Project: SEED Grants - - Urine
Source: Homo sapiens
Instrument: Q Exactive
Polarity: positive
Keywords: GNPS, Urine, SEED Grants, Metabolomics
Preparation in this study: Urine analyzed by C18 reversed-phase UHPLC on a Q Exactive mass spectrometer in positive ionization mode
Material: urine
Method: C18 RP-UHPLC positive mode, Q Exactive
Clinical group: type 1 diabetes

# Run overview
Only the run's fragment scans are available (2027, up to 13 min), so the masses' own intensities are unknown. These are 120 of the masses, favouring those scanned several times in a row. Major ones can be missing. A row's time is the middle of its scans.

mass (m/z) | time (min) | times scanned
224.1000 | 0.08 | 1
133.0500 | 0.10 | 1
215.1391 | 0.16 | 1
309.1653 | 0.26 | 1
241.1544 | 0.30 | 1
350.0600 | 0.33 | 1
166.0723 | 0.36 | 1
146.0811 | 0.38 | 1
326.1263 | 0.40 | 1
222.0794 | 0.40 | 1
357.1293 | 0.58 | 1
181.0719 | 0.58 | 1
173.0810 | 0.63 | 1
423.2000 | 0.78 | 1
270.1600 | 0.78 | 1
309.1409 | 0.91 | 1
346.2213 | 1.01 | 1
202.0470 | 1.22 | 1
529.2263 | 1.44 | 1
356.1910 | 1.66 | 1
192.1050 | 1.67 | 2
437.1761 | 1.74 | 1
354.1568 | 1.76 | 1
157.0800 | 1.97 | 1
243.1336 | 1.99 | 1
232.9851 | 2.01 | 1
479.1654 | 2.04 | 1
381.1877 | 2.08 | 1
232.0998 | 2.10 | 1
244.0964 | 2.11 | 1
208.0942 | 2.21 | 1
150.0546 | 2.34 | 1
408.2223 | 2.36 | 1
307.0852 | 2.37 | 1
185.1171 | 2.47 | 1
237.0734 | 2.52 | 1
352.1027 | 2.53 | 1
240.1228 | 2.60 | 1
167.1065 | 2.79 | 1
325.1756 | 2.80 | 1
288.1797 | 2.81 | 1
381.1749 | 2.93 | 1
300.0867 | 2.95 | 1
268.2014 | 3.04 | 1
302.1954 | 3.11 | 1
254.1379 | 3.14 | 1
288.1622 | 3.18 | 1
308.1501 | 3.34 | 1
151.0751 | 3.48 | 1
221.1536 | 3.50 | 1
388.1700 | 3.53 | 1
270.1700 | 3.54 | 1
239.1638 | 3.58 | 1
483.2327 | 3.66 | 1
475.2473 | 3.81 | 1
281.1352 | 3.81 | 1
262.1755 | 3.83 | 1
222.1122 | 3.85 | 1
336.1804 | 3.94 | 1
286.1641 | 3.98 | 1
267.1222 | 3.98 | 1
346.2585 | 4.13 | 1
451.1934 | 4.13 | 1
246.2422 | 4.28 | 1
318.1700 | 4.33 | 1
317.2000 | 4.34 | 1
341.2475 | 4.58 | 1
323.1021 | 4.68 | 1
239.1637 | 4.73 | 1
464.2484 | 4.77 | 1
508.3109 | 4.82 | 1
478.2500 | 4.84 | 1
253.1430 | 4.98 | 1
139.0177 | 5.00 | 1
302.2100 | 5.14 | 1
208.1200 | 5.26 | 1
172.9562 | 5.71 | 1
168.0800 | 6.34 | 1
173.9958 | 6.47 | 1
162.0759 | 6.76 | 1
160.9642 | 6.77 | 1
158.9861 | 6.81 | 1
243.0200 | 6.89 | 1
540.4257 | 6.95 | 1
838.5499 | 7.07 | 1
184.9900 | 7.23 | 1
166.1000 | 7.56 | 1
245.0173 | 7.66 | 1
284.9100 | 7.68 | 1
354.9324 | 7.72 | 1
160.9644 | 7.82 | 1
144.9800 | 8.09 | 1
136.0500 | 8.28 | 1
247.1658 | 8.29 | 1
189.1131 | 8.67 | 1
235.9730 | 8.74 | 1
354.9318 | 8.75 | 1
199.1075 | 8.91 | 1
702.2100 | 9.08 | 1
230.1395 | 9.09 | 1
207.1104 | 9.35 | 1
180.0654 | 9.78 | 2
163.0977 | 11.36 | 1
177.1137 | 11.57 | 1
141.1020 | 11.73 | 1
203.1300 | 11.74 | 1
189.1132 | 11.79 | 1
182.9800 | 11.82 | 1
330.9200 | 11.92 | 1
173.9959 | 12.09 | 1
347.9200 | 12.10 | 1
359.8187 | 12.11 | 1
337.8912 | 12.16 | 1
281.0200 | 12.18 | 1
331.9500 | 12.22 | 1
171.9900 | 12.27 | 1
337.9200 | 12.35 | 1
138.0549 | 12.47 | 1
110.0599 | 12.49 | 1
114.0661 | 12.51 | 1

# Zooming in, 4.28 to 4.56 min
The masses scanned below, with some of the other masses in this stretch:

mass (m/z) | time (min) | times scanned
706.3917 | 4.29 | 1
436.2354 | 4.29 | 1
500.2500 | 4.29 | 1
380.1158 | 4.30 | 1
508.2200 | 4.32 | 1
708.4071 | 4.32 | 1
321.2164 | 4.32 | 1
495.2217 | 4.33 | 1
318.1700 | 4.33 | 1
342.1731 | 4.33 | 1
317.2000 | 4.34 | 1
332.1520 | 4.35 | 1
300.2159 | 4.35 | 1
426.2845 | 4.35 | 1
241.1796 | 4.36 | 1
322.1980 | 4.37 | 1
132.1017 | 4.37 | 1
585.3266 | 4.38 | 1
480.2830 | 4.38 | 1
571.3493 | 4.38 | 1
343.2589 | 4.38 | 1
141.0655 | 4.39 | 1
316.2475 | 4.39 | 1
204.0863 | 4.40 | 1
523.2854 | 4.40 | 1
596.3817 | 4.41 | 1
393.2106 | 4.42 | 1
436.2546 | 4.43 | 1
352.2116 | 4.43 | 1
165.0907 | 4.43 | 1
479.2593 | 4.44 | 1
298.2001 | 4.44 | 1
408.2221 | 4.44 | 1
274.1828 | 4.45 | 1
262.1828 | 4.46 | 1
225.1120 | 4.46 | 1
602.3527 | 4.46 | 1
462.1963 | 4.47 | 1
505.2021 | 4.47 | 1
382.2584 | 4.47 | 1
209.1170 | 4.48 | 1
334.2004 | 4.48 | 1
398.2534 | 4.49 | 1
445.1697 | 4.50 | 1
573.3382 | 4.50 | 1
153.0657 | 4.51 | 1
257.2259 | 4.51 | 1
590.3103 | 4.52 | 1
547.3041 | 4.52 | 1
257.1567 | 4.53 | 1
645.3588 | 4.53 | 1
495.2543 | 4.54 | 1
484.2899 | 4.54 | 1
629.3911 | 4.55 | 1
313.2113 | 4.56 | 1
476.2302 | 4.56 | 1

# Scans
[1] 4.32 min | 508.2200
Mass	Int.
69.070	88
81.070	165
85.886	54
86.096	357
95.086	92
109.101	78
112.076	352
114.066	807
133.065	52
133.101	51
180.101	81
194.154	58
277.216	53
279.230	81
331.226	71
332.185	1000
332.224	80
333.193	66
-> Low-mass fragments fit 114.066 C4H8N3O+, 112.076 C6H10NO+, 95.086 C7H11+, 86.096 C5H12N+, 81.070 C6H9+.

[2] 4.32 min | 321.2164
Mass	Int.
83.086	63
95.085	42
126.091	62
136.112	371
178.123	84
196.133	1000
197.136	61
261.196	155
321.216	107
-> Ion formula probably C18H29N2O3+.

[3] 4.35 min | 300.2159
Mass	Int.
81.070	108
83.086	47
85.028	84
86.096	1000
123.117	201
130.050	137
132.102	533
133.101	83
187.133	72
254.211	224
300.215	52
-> Fragments: 254.211 C15H28NO2+, 132.102 C6H14NO2+, 130.050 C5H8NO3+, 123.117 C9H15+, 86.096 C5H12N+, 81.070 C6H9+. Likely formula C16H29NO4 ([M+H]+, ion C16H30NO4+). Class: Carboxylic acids and derivatives.

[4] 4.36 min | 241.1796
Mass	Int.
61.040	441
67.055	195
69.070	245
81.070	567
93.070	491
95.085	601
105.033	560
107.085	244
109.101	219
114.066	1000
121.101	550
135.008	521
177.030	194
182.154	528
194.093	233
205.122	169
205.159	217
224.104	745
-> Precursor loses 2 H2O to 205.159. Likely formula C14H24O3 ([M+H]+, ion C14H25O3+).

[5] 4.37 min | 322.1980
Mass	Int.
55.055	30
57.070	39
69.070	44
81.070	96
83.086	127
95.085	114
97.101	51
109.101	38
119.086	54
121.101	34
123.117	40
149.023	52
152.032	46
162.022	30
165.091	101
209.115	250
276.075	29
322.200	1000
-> Appears at about the same time as scan 3, and the two masses fit one molecule, C16H29NO4, as [M+H]+ there and [M+Na]+ here. That would make the ion C16H29NNaO4+.

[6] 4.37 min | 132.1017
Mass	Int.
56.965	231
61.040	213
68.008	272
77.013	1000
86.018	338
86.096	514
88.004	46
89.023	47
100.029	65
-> Precursor loses CH2O2 to 86.096. Likely formula C6H13NO2 ([M+H]+, ion C6H14NO2+). Much of the strong signal is not assigned to this ion.

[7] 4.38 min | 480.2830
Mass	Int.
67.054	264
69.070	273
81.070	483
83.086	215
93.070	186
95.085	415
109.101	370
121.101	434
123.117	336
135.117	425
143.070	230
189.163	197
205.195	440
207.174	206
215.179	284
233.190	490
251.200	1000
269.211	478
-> Low-mass fragments fit 135.117 C10H15+, 121.101 C9H13+, 109.101 C8H13+, 95.085 C7H11+, 81.070 C6H9+.

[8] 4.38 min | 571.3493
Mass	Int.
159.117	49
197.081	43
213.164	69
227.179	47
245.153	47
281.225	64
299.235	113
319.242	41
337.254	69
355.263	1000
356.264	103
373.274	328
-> Peaks explained: 373.274 C24H37O3+, 213.164 C16H21+. The ion is C30H51O10+. Much of the strong signal is not assigned to this ion.

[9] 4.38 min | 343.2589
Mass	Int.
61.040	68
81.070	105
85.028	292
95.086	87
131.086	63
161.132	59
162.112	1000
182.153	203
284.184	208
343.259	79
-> Peaks explained: 284.184 C15H26NO4+, 162.112 C7H16NO3+, 85.028 C4H5O2+. Ion formula probably C18H35N2O4+.

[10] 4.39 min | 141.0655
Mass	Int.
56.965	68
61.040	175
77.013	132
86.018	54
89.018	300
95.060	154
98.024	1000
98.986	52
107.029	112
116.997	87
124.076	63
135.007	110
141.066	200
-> Precursor loses CH2O2 to 95.060. Fragments: 98.024 C4H4NO2+, 95.060 C5H7N2+, 77.013 C4HN2+. Likely formula C6H8N2O2 ([M+H]+, ion C6H9N2O2+).

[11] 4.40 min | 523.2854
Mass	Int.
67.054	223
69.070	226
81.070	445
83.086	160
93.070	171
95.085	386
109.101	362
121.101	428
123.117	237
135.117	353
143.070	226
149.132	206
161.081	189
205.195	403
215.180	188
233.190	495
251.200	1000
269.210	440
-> Assigned ions: 269.210 C16H29O3+, 251.200 C16H27O2+, 233.190 C16H25O+, 81.070 C6H9+. Likely formula C23H39NO11 ([M+NH4]+, ion C23H43N2O11+).

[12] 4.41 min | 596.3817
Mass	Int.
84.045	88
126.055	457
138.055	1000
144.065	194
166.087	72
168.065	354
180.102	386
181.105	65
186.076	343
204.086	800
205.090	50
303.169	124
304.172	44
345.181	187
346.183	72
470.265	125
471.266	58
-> Peaks explained: 204.086 C8H14NO5+, 180.102 C10H14NO2+, 138.055 C7H8NO2+, 126.055 C6H8NO2+. Tentatively CC(=O)NC1C(OC2CC3C4CCC(C(C)CCC(=O)O)C4(C)CCC3C3(C)CCC(O)CC23)OC(CO)C(O)C1O or a related isomer (C32H53NO9, [M+H]+). Class: Steroids and steroid derivatives.
Structure candidates for C32H53NO9 [M+H]+, most likely first: CC(=O)NC1C(OC2CC3C4CCC(C(C)CCC(=O)O)C4(C)CCC3C3(C)CCC(O)CC23)OC(CO)C(O)C1O: 0.11 | CC(=O)NC1C(OC2CCC3(C)C(C2)CC(O)C2C3CCC3(C)C(C(C)CCC(=O)O)CCC23)OC(CO)C(O)C1O: 0.08 | CC(=O)NC1C(OC2CC3CC(O)CCC3(C)C3CCC4(C)C(C(C)CCC(=O)O)CCC4C23)OC(CO)C(O)C1O: 0.05 | CC(=O)NC1C(OC2CCC3(C)C(CCC4C3CC(O)C3(C)C(C(C)CCC(=O)O)CCC43)C2)OC(CO)C(O)C1O: 0.05 | CC(=O)NC1C(OC2CCC3(C)C(C2)C(O)CC2C4CCC(C(C)CCC(=O)O)C4(C)CCC23)OC(CO)C(O)C1O: 0.04 | not listed: 0.67

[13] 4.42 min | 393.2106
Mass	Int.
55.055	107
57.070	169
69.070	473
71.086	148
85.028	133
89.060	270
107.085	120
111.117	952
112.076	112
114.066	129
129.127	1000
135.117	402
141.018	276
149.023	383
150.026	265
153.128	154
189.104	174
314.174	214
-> Likely formula C18H32O9 ([M+H]+, ion C18H33O9+). A better scan would help confirm this.

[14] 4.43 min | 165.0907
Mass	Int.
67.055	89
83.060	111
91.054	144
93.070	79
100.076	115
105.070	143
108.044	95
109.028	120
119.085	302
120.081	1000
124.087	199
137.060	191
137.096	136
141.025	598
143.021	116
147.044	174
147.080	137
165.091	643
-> Precursor loses H2O to 147.080, C2H4 to 137.060, CH2O2 to 119.085, C2H4O2 to 105.070. Low-mass fragments fit 124.087 C6H10N3+, 120.081 C8H10N+, 119.085 C9H11+, 105.070 C8H9+, 91.054 C7H7+.

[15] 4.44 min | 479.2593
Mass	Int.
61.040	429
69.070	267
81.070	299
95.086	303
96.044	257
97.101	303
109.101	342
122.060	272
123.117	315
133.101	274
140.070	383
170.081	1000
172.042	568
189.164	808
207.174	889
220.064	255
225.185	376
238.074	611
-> Low-mass fragments fit 170.081 C8H12NO3+, 140.070 C7H10NO2+, 123.117 C9H15+, 109.101 C8H13+, 95.086 C7H11+.

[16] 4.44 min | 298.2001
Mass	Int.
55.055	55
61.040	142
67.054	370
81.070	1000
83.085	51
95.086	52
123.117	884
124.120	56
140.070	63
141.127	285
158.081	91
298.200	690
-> Low-mass fragments fit 158.081 C7H12NO3+, 141.127 C9H17O+, 123.117 C9H15+, 81.070 C6H9+, 67.054 C5H7+. Formula candidates: C16H28NO4+ 0.49.

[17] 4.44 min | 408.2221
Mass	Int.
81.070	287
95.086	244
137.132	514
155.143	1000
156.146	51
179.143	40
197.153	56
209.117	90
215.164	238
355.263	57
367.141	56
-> Assigned product ions: 155.143 C10H19O+, 137.132 C10H17+. Likely formula C18H30O9 ([M+NH4]+, ion C18H34NO9+).

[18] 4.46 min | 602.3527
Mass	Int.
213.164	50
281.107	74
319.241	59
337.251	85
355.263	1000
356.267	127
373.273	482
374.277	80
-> Fragments: 373.273 C24H37O3+, 319.241 C24H31+. The ion is C30H52NO11+. Much of the strong signal is not assigned to this ion.

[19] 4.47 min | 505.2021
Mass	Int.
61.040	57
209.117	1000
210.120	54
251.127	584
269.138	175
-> Formula candidates: C21H33N2O12+ 0.72. Under C21H33N2O12+: peaks explained: 251.127 C14H19O4+, 209.117 C12H17O3+.

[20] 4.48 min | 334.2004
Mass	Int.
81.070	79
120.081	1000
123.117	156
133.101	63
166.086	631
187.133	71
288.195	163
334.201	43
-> Assigned ions: 288.195 C18H26NO2+, 166.086 C9H12NO2+, 120.081 C8H10N+. Level 3: related to the [M+H]+ ion of 3-hydroxynonanoyl phenylalanine, CCCCCCC(O)CC(=O)NC(Cc1ccccc1)C(=O)O, with +C (+12.0000 Da). (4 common, 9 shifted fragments) Likely C19H27NO4, observed as [M+H]+. Treat the relationship as a lead only.

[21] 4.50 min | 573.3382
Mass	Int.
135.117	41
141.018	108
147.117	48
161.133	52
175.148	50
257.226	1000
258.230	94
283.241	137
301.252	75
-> Low-mass fragments fit 161.133 C12H17+. Formula candidates: C28H49N2O10+ 0.43.

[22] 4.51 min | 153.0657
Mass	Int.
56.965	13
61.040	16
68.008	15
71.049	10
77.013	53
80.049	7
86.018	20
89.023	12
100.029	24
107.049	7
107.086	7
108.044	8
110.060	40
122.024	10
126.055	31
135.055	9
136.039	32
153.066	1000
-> Precursor loses NH3 to 136.039, HCN to 126.055, CH5N to 122.024, HNCO to 110.060. Peaks explained: 136.039 C7H6NO2+, 126.055 C6H8NO2+, 110.060 C6H8NO+, 77.013 C4HN2+. Likely N1-Methyl-2-pyridone-5-carboxamide, Cn1cc(C(N)=O)ccc1=O (C7H8N2O2, [M+H]+).
Structure candidates for C7H8N2O2 [M+H]+, most likely first: N1-Methyl-2-pyridone-5-carboxamide, Cn1cc(C(N)=O)ccc1=O: 0.86 | not listed: 0.14

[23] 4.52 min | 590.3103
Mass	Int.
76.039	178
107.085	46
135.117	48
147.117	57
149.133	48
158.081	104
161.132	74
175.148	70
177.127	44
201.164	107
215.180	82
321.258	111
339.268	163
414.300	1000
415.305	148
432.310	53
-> Low-mass fragments fit 161.132 C12H17+, 158.081 C7H12NO3+, 147.117 C11H15+, 76.039 C2H6NO2+. Formula candidates: C27H48N3O9S+ 0.39; C28H49NO10P+ 0.08.

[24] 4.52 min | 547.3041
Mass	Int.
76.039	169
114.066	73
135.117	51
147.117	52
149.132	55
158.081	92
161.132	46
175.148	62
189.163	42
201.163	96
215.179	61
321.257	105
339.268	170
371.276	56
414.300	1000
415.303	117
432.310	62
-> The ion is C26H47N2O8S+.

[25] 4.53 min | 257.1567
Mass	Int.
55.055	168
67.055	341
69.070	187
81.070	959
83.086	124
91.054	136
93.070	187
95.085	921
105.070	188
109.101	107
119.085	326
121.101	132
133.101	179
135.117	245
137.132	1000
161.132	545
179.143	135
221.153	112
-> Assigned product ions: 137.132 C10H17+, 81.070 C6H9+. Ion formula probably C14H25O2S+.

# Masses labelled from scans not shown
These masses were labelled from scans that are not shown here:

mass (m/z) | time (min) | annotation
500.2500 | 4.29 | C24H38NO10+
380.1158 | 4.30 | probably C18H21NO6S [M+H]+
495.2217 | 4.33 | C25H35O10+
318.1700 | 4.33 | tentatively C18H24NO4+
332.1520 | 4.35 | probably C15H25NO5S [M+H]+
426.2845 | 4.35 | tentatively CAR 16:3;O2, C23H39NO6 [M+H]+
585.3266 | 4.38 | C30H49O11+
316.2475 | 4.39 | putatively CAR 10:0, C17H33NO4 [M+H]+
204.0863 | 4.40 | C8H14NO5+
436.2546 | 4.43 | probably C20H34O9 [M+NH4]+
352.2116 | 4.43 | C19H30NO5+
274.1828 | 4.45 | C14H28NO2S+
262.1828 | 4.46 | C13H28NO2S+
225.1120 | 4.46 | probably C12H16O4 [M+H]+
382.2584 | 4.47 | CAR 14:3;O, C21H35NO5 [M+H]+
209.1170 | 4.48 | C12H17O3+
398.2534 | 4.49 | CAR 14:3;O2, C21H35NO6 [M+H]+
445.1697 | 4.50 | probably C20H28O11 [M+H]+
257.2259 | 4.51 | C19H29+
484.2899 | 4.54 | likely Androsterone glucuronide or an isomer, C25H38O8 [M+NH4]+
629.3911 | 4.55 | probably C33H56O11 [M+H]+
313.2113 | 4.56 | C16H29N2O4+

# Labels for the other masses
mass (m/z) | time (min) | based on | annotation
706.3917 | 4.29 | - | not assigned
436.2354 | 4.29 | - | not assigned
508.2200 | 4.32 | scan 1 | not assigned
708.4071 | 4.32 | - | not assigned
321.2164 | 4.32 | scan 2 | tentatively C18H29N2O3+
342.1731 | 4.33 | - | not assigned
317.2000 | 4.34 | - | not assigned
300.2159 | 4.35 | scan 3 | probably C16H29NO4 [M+H]+
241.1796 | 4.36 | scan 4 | probably C14H24O3 [M+H]+
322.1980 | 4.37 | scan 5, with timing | probably [M+Na]+ of the molecule that gives 300.2159 (C16H29NO4)
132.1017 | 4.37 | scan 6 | probably C6H13NO2 [M+H]+ (the spectrum may be mixed)
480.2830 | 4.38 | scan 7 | not assigned
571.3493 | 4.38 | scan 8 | probably C30H51O10+ (the spectrum may be mixed)
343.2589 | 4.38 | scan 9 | tentatively C18H35N2O4+
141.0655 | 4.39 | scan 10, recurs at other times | probably C6H8N2O2 [M+H]+ (perhaps background, or a peak's tail)
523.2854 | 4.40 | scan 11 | probably C23H39NO11 [M+NH4]+
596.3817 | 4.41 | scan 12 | tentatively CC(=O)NC1C(OC2CC3C4CCC(C(C)CCC(=O)O)C4(C)CCC3C3(C)CCC(O)CC23)OC(CO)C(O)C1O or an isomer, C32H53NO9 [M+H]+
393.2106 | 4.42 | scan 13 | probably C18H32O9 [M+H]+
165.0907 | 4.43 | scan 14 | not assigned
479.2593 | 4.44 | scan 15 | not assigned
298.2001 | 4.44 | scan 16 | not assigned
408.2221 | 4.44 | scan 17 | probably C18H30O9 [M+NH4]+
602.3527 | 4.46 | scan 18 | probably C30H52NO11+ (the spectrum may be mixed)
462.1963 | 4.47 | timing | probably [M+NH4]+ of the molecule that gives 445.1697 (C20H28O11)
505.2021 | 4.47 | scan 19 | not assigned
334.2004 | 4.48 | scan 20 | probably C19H27NO4 [M+H]+
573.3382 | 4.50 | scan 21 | not assigned
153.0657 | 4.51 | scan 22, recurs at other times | likely N1-Methyl-2-pyridone-5-carboxamide, C7H8N2O2 [M+H]+ (perhaps background, or a peak's tail)
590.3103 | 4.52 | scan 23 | not assigned
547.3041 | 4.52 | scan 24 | probably C26H47N2O8S+
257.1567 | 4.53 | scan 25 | tentatively C14H25O2S+
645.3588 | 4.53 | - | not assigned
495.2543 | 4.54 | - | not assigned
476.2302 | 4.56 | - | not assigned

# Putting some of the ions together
- At 4.35 min, 2 masses probably come from one molecule, C16H29NO4: 300.2159 [M+H]+ and 322.1980 [M+Na]+.
- At 4.50 min, 2 masses probably come from one molecule, C20H28O11: 445.1697 [M+H]+ and 462.1963 [M+NH4]+.